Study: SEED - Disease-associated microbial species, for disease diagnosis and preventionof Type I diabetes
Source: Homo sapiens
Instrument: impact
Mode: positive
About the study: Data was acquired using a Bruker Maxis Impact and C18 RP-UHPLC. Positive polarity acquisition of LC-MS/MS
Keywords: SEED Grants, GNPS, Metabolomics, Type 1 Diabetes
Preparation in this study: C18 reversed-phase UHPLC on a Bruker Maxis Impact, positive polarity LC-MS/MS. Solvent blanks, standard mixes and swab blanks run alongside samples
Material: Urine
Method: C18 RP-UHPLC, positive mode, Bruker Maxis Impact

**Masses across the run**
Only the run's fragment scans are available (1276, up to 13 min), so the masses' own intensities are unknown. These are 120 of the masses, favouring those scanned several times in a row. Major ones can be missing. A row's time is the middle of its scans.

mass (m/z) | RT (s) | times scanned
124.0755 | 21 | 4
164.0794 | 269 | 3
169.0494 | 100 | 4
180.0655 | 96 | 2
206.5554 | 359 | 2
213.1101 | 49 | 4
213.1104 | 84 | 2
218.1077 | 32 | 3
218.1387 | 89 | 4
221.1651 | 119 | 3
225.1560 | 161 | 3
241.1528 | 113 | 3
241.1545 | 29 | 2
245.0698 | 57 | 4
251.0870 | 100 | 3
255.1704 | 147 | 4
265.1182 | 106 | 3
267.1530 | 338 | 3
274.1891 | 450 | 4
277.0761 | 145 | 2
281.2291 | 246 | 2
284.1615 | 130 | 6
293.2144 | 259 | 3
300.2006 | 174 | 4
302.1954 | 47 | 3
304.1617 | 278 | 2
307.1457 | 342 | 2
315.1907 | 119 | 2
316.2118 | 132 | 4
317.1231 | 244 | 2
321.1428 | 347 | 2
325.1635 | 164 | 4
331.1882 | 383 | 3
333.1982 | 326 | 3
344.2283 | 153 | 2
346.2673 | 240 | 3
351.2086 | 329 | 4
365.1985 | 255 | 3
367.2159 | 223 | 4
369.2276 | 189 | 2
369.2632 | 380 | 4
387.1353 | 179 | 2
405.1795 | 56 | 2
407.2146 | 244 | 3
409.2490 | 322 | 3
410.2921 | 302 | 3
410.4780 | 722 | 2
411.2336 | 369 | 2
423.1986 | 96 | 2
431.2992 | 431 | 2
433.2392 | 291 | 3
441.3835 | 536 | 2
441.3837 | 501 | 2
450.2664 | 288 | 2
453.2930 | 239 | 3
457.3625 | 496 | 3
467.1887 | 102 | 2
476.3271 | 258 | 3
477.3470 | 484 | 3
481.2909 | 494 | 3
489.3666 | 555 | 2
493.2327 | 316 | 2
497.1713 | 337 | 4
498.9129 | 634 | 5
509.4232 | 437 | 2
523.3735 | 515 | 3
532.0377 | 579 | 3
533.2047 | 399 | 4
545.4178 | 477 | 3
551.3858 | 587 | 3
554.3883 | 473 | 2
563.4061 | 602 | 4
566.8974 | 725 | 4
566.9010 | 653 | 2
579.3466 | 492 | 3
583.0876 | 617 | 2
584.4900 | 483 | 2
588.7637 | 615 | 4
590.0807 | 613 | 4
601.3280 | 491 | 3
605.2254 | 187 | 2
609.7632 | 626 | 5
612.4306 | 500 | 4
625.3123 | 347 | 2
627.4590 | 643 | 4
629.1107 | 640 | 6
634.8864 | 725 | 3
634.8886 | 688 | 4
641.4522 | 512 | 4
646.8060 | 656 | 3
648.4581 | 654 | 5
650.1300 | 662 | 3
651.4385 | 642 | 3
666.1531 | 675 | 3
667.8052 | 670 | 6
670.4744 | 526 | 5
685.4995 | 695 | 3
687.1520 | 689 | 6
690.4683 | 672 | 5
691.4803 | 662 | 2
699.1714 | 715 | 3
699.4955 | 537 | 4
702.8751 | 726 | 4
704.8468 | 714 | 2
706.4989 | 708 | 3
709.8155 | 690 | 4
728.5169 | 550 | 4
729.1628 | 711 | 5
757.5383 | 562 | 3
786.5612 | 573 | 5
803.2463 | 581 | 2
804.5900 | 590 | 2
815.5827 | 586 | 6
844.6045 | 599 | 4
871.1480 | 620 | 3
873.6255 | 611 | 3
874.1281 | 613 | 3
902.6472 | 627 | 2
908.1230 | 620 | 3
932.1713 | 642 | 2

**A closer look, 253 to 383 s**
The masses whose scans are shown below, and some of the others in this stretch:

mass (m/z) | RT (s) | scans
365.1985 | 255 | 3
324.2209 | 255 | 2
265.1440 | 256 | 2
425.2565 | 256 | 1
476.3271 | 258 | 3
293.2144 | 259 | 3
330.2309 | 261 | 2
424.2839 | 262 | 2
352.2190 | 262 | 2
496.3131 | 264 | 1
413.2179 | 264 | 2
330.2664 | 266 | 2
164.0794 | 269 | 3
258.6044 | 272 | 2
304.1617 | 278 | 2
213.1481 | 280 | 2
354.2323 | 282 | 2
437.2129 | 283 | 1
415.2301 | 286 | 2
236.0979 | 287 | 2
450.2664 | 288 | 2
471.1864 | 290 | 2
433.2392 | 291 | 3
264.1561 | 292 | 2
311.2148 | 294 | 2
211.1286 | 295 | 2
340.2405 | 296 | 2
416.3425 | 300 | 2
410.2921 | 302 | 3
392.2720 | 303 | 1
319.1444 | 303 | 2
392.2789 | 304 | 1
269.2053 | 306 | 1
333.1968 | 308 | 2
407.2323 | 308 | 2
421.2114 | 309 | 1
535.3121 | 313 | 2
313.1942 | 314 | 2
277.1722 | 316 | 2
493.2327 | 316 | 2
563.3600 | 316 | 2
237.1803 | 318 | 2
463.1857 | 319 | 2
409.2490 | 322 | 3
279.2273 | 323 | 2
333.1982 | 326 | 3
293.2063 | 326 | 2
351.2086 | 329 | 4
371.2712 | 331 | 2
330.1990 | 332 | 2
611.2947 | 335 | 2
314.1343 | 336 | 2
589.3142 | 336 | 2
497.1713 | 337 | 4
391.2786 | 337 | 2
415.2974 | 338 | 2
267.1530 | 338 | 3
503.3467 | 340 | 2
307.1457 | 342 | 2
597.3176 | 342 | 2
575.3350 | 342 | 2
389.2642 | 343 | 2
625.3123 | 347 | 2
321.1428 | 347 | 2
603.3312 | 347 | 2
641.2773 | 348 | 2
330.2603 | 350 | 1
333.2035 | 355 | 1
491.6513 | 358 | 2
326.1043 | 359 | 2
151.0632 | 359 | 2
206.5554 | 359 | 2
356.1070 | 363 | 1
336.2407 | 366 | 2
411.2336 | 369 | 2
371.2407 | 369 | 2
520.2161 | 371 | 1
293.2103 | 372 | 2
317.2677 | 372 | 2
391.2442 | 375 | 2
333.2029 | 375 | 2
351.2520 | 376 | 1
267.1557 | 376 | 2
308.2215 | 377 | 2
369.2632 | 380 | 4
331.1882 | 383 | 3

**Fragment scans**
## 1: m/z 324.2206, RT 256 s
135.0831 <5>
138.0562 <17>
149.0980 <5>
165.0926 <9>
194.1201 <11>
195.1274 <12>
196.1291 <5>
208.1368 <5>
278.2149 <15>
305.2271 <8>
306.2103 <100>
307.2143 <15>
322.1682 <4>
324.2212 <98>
Likely formula C18H29NO4 ([M+H]+, ion C18H30NO4+). This scan alone may not settle the call. Confidence 0.89.
Assigned peaks:
m/z 324.2212 precursor
m/z 306.2103 C18H28NO3+ (H2O lost)
m/z 278.2149 C17H28NO2+ (CH2O2 lost)
m/z 194.1201 C11H16NO2+
m/z 165.0926 C10H13O2+
m/z 149.0980 C10H13O+
m/z 138.0562 C7H8NO2+

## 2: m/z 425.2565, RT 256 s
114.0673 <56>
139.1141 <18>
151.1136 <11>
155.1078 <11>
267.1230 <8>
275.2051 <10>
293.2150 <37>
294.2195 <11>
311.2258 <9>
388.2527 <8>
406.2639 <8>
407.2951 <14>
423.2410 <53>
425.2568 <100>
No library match. No confident formula. Losses from the precursor: C5H8O4 to 293.2150. Small ions: 151.1136 C10H15O+.

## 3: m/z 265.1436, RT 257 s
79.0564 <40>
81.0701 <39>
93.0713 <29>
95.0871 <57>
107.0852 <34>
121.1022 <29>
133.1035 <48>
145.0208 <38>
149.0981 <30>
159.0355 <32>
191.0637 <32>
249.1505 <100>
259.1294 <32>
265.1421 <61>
The ion is C15H21O4+. Some main peaks are unassigned, so the spectrum may be mixed.

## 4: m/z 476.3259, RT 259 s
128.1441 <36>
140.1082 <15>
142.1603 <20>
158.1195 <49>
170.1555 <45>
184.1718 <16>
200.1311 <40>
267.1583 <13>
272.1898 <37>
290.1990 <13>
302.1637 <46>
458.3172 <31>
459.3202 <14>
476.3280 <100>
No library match. Tentative formulas, best first: C30H42N3O2+ 0.22. Losses from the precursor: H2O to 458.3172. Small ions: 158.1195 C8H16NO2+, 142.1603 C9H20N+, 128.1441 C8H18N+.

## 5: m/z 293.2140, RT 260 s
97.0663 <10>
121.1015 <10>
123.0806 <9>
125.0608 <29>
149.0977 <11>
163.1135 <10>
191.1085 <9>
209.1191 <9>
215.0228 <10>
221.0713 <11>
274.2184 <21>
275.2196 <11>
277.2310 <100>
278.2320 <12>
Best ion formula, uncertain: C18H29O3+. This scan alone may not settle the call. Some main peaks are unassigned, so the spectrum may be mixed.

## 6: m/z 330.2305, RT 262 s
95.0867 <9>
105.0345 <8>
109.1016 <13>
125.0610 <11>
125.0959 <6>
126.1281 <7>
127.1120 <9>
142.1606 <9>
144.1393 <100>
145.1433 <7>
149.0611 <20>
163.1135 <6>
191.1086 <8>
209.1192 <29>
Best ion formula, uncertain: C17H32NO5+. This scan alone may not settle the call. Confidence 0.73.
Assigned peaks:
m/z 163.1135 C11H15O+
m/z 149.0611 C9H9O2+
m/z 127.1120 C8H15O+
m/z 125.0959 C8H13O+
m/z 125.0610 C7H9O2+
m/z 109.1016 C8H13+
m/z 105.0345 C7H5O+
m/z 95.0867 C7H11+

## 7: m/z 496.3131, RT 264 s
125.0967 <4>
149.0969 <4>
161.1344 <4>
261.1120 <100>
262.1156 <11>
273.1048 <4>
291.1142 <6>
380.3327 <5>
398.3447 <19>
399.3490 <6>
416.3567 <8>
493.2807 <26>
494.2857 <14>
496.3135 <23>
Likely formula C27H45NO5S ([M+H]+, ion C27H46NO5S+). This scan alone may not settle the call. Confidence 0.80.
Assigned peaks:
m/z 496.3135 precursor
m/z 416.3567 C27H46NO2+ (SO3 lost)
m/z 398.3447 C27H44NO+ (H2O4S lost)
m/z 380.3327 C24H46NS+
m/z 261.1120 C15H17O4+
Candidates for C27H45NO5S [M+H]+, with the chance of each:
CC1CCC2(NC1)OC1CC3C4CCC5CC(OS(=O)(=O)O)CCC5(C)C4CCC3(C)C1C2C (in silico): 0.13
not listed: 0.87

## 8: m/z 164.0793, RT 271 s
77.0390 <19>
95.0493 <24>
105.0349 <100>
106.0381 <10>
The ion is C10H11O2+. What was isolated is the M+1 isotope of that ion. Confidence 0.96.

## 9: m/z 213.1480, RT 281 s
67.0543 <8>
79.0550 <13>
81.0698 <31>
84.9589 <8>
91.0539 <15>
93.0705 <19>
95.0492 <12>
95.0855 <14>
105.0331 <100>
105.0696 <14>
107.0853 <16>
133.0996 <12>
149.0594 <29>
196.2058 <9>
The ion is C12H21O3+. Confidence 0.99.
Assigned peaks:
m/z 133.0996 C10H13+
m/z 107.0853 C8H11+
m/z 105.0696 C8H9+
m/z 105.0331 C7H5O+
m/z 95.0855 C7H11+
m/z 95.0492 C6H7O+
m/z 93.0705 C7H9+
m/z 91.0539 C7H7+
m/z 81.0698 C6H9+
m/z 79.0550 C6H7+
m/z 67.0543 C5H7+

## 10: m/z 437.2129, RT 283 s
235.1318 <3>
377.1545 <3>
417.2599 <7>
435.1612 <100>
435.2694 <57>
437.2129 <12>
Best ion formula, uncertain: C21H34NaO8+. Another ion of the same compound would help confirm this. Some main peaks are unassigned, so the spectrum may be mixed.

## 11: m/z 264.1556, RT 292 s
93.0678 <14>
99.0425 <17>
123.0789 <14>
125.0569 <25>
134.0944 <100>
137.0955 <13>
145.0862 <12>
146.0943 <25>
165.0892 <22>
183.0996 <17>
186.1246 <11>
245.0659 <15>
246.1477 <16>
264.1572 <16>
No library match. Tentative formulas, best first: C10H22N3O5+ 0.68. Top candidate: [M+H]+ of C10H21N3O5. If C10H22N3O5+: assigned product ions: 246.1477 C10H20N3O4+, 186.1246 C8H16N3O2+, 145.0862 C7H13O3+, 137.0955 C9H13O+, 125.0569 C2H9N2O4+, 93.0678 C2H9N2O2+.

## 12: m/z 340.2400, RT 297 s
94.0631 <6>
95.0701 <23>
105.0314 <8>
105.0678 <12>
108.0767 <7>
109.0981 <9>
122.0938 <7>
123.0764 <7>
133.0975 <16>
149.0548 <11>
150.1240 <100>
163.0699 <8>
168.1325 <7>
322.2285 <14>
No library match. No confident formula. Losses from the precursor: H2O to 322.2285.

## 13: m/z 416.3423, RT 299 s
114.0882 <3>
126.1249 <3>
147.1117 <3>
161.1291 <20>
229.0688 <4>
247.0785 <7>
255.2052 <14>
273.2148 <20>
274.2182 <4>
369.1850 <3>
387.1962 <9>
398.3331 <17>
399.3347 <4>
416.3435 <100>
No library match. No confident formula. Losses from the precursor: H2O to 398.3331.

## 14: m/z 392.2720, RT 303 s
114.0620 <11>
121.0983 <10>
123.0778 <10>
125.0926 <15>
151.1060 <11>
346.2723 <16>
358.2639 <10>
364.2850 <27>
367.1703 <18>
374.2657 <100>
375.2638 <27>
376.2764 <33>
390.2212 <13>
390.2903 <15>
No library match. No confident formula. Small ions: 151.1060 C5H15N2O3+.

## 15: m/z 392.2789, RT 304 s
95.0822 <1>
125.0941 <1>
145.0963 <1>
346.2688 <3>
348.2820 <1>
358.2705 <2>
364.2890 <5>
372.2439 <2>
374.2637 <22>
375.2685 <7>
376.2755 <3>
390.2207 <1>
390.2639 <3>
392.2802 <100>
Best ion formula, uncertain: C23H38NO4+. This scan alone may not settle the call.

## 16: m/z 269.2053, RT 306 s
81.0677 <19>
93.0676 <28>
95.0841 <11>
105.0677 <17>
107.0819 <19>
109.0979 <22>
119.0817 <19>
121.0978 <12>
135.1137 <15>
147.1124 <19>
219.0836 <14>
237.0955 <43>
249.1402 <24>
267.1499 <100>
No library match. No confident formula.

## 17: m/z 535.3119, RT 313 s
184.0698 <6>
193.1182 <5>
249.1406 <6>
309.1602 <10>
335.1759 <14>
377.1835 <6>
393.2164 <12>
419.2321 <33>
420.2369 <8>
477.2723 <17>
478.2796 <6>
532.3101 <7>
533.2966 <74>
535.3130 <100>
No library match. Tentative formulas, best first: C27H43N4O7+ 0.14; C32H43N2O5+ 0.14.

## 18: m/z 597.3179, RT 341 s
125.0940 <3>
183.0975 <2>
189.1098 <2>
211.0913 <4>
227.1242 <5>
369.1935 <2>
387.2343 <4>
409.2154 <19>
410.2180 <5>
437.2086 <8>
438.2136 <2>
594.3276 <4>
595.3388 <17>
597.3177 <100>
Best ion formula, uncertain: C29H50NaO11+. This scan alone may not settle the call.

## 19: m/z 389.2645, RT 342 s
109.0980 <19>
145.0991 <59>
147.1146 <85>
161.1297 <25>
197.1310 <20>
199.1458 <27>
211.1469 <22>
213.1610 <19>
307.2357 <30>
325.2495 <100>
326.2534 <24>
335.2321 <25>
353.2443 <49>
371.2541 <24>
The ion is C24H37O4+. This scan alone may not settle the call. Some main peaks are unassigned, so the spectrum may be mixed.

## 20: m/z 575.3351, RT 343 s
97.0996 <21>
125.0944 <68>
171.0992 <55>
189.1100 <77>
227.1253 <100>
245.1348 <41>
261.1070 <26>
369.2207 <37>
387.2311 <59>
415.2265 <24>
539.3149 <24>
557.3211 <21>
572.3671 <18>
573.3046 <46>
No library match. No confident formula. Losses from the precursor: H2O to 557.3211, 2 H2O to 539.3149. Small ions: 97.0996 C7H13+.

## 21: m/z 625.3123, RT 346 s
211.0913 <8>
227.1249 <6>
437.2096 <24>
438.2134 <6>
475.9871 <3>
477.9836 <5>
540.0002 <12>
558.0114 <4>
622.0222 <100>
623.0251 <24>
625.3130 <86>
Best ion formula, uncertain: C30H50NaO12+. This scan alone may not settle the call. Some main peaks are unassigned, so the spectrum may be mixed.

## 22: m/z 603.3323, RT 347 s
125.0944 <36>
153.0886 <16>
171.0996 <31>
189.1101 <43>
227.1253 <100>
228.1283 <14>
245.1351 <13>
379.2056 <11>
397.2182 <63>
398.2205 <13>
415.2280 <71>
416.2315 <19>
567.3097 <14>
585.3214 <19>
Best ion formula, uncertain: C30H51O12+. This scan alone may not settle the call. Some main peaks are unassigned, so the spectrum may be mixed.

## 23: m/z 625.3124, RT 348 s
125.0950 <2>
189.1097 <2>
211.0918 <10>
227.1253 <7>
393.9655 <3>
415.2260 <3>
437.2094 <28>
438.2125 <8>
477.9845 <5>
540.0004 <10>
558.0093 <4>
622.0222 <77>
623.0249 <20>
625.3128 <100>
Best ion formula, uncertain: C30H50NaO12+. This scan alone may not settle the call. Some main peaks are unassigned, so the spectrum may be mixed.

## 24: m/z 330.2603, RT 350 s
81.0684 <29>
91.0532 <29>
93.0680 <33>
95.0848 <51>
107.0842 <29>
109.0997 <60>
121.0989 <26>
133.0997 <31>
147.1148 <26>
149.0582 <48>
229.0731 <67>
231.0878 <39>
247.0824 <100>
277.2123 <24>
Best ion formula, uncertain: C18H36NO4+. This scan alone may not settle the call. Some main peaks are unassigned, so the spectrum may be mixed.

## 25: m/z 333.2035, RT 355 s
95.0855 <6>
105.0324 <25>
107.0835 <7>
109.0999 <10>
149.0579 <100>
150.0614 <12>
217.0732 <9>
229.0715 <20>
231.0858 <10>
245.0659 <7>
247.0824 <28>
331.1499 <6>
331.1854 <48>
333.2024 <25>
Best ion formula, uncertain: C20H29O4+. This scan alone may not settle the call. Some main peaks are unassigned, so the spectrum may be mixed.

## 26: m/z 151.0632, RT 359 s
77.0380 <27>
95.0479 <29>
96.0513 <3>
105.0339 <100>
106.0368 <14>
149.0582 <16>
Likely formula C6H6N4O ([M+H]+, ion C6H7N4O+). This scan alone may not settle the call. Confidence 0.76.

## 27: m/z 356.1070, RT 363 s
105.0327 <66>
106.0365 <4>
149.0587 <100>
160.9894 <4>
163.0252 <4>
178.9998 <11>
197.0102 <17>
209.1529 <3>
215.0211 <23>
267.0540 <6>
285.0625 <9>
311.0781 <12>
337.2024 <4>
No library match. Tentative formulas, best first: C15H19FN3O4S+ 0.46.

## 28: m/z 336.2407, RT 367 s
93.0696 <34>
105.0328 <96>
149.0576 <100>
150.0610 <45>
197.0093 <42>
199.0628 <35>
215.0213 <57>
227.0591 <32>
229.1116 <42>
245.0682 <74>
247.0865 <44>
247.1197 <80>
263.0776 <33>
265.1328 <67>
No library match. No confident formula.

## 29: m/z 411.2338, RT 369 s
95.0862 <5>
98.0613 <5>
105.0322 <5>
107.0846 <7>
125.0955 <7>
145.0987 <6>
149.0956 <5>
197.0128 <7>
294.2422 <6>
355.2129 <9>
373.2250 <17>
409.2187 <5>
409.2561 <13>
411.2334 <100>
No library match. No confident formula. Small ions: 95.0862 C7H11+.

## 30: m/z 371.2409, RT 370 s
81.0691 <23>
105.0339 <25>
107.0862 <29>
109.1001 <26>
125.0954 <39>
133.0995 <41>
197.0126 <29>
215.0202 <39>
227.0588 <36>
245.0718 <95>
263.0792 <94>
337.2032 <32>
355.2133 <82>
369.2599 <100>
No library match. No confident formula. Small ions: 107.0862 C8H11+.

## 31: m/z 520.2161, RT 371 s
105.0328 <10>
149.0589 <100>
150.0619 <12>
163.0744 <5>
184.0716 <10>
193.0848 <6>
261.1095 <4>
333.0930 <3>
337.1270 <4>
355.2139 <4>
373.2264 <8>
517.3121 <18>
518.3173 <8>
Likely formula C26H30O10 ([M+NH4]+, ion C26H34NO10+). This scan alone may not settle the call. Confidence 0.85.
Assigned peaks:
m/z 193.0848 C11H13O3+
m/z 163.0744 C10H11O2+
m/z 149.0589 C9H9O2+
m/z 105.0328 C7H5O+
Candidates for C26H30O10 [M+NH4]+, with the chance of each:
O=C(CCC(=O)OCCOCCOC(=O)c1ccccc1)OCCOCCOC(=O)c1ccccc1 (in silico): 0.19
not listed: 0.81

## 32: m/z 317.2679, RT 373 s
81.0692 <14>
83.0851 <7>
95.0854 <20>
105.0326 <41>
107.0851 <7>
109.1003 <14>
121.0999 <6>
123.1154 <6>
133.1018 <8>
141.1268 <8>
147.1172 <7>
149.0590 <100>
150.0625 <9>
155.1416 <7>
The ion is C18H37O4+.

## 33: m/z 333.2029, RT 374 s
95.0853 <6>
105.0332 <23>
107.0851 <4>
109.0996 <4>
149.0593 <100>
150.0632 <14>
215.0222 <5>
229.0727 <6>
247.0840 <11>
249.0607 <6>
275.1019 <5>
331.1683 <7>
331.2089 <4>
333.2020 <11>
Best ion formula, uncertain: C20H29O4+. This scan alone may not settle the call. Confidence 0.67.
Assigned peaks:
m/z 149.0593 C9H9O2+
m/z 109.0996 C8H13+
m/z 107.0851 C8H11+
m/z 105.0332 C7H5O+
m/z 95.0853 C7H11+

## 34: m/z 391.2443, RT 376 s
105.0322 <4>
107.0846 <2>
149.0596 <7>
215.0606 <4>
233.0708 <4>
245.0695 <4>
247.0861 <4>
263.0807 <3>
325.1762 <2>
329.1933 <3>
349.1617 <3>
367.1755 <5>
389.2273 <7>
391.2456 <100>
The ion is C21H36NaO5+. Another ion of the same compound would help confirm this.

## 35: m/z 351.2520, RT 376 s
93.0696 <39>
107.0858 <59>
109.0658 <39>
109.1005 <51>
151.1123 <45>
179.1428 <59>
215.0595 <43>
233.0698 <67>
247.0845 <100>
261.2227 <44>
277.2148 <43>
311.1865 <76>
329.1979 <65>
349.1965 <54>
Best ion formula, uncertain: C21H35O4+. Confidence 0.68.
Assigned peaks:
m/z 277.2148 C18H29O2+ (C3H6O2 lost)
m/z 261.2227 C18H29O+ (C3H6O3 lost)
m/z 179.1428 C12H19O+
m/z 151.1123 C10H15O+
m/z 109.1005 C8H13+
m/z 109.0658 C7H9O+
m/z 107.0858 C8H11+
m/z 93.0696 C7H9+
Candidates, with the chance of each:
Tetrahydrocorticosterone, CC12CC(O)C3C(CCC4CC(O)CCC43C)C1CCC2C(=O)CO as [M+H]+: 0.07
Beta-Cortol, CC12CCC(O)CC1CCC1C2C(O)CC2(C)C1CCC2(O)C(O)CO as [M+H-H2O]+: 0.04
not listed: 0.89

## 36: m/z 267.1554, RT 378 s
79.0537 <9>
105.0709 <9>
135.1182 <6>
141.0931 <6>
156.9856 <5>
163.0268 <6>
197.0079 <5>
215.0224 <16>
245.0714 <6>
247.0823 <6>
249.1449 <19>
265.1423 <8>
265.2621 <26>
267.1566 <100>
Best ion formula, uncertain: C13H24NaO4+. This scan alone may not settle the call.

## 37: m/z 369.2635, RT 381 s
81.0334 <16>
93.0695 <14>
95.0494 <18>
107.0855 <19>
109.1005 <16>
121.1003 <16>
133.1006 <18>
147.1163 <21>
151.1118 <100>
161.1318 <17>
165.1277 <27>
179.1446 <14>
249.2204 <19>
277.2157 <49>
Likely the lipid MG 18:3;O (C21H36O5, [M+H]+). Confidence 0.73.
Assigned peaks:
m/z 277.2157 C18H29O2+ (C3H8O3 lost)
m/z 249.2204 C17H29O+
m/z 179.1446 C12H19O+
m/z 165.1277 C11H17O+
m/z 161.1318 C12H17+
m/z 151.1118 C10H15O+
m/z 147.1163 C11H15+
m/z 133.1006 C10H13+
m/z 121.1003 C9H13+
m/z 109.1005 C8H13+
m/z 107.0855 C8H11+
m/z 95.0494 C6H7O+
m/z 93.0695 C7H9+
m/z 81.0334 C5H5O+

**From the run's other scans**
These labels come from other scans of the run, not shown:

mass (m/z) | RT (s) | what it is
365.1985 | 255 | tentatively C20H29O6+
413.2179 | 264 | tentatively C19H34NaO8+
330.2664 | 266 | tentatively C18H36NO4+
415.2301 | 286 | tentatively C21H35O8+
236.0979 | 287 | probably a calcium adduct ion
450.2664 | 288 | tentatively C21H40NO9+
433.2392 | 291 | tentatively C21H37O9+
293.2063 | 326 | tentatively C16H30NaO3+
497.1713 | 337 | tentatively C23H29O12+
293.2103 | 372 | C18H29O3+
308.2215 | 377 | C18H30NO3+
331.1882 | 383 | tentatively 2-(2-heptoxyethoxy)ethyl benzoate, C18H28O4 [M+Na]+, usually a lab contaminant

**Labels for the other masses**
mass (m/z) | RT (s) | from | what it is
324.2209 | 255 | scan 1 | probably C18H29NO4 [M+H]+
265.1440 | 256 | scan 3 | probably C15H21O4+ (the spectrum may be mixed)
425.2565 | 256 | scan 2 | unassigned
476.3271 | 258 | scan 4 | unassigned
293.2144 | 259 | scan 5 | tentatively C18H29O3+ (the spectrum may be mixed)
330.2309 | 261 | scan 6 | tentatively C17H32NO5+
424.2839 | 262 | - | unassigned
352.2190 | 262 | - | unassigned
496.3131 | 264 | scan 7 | probably C27H45NO5S [M+H]+
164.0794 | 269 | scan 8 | perhaps an isotope peak of C10H11O2+
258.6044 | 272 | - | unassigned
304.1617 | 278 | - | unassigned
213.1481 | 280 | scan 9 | C12H21O3+
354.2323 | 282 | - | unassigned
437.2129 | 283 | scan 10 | tentatively C21H34NaO8+ (the spectrum may be mixed)
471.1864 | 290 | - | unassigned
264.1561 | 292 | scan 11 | unassigned
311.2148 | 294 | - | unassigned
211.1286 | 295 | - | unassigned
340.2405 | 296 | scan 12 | unassigned
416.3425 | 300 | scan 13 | unassigned
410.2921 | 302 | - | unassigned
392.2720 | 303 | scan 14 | unassigned
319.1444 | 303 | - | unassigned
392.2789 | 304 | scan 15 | tentatively C23H38NO4+
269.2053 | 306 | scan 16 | unassigned
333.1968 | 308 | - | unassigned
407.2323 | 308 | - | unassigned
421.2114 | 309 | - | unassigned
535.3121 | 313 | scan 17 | unassigned
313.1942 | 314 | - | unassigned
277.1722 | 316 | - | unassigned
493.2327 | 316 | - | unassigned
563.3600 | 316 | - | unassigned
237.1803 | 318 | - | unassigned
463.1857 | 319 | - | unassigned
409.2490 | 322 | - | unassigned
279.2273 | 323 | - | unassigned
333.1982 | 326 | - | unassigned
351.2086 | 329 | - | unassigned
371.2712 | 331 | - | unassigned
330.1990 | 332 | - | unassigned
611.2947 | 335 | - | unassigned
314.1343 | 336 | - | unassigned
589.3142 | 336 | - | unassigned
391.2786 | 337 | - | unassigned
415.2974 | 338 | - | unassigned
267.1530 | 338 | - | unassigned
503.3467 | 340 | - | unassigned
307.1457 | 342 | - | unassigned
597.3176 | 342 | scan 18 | tentatively C29H50NaO11+
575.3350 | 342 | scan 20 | unassigned
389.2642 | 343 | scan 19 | probably C24H37O4+ (the spectrum may be mixed)
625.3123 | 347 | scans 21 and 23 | tentatively C30H50NaO12+ (the spectrum may be mixed)
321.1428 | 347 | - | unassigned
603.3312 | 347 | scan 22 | tentatively C30H51O12+ (the spectrum may be mixed)
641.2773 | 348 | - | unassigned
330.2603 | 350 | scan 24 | tentatively C18H36NO4+ (the spectrum may be mixed)
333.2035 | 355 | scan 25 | tentatively C20H29O4+ (the spectrum may be mixed)
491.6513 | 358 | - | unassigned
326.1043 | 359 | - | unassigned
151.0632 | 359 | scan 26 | probably C6H6N4O [M+H]+
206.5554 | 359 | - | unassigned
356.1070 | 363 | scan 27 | unassigned
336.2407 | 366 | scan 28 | unassigned
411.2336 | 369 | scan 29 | unassigned
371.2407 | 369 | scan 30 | unassigned
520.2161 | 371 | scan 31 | probably C26H30O10 [M+NH4]+
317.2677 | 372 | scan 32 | probably C18H37O4+
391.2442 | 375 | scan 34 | probably C21H36NaO5+
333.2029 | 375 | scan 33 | tentatively C20H29O4+
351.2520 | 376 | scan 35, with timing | probably [M+H-H2O]+ of the molecule that gives 369.2632 (likely MG 18:3;O)
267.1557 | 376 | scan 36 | tentatively C13H24NaO4+
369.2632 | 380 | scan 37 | likely MG 18:3;O, C21H36O5 [M+H]+

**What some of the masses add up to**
- At 380 s, 2 masses probably come from one molecule, likely MG 18:3;O (C21H36O5): 369.2632 [M+H]+ and 351.2520 [M+H-H2O]+.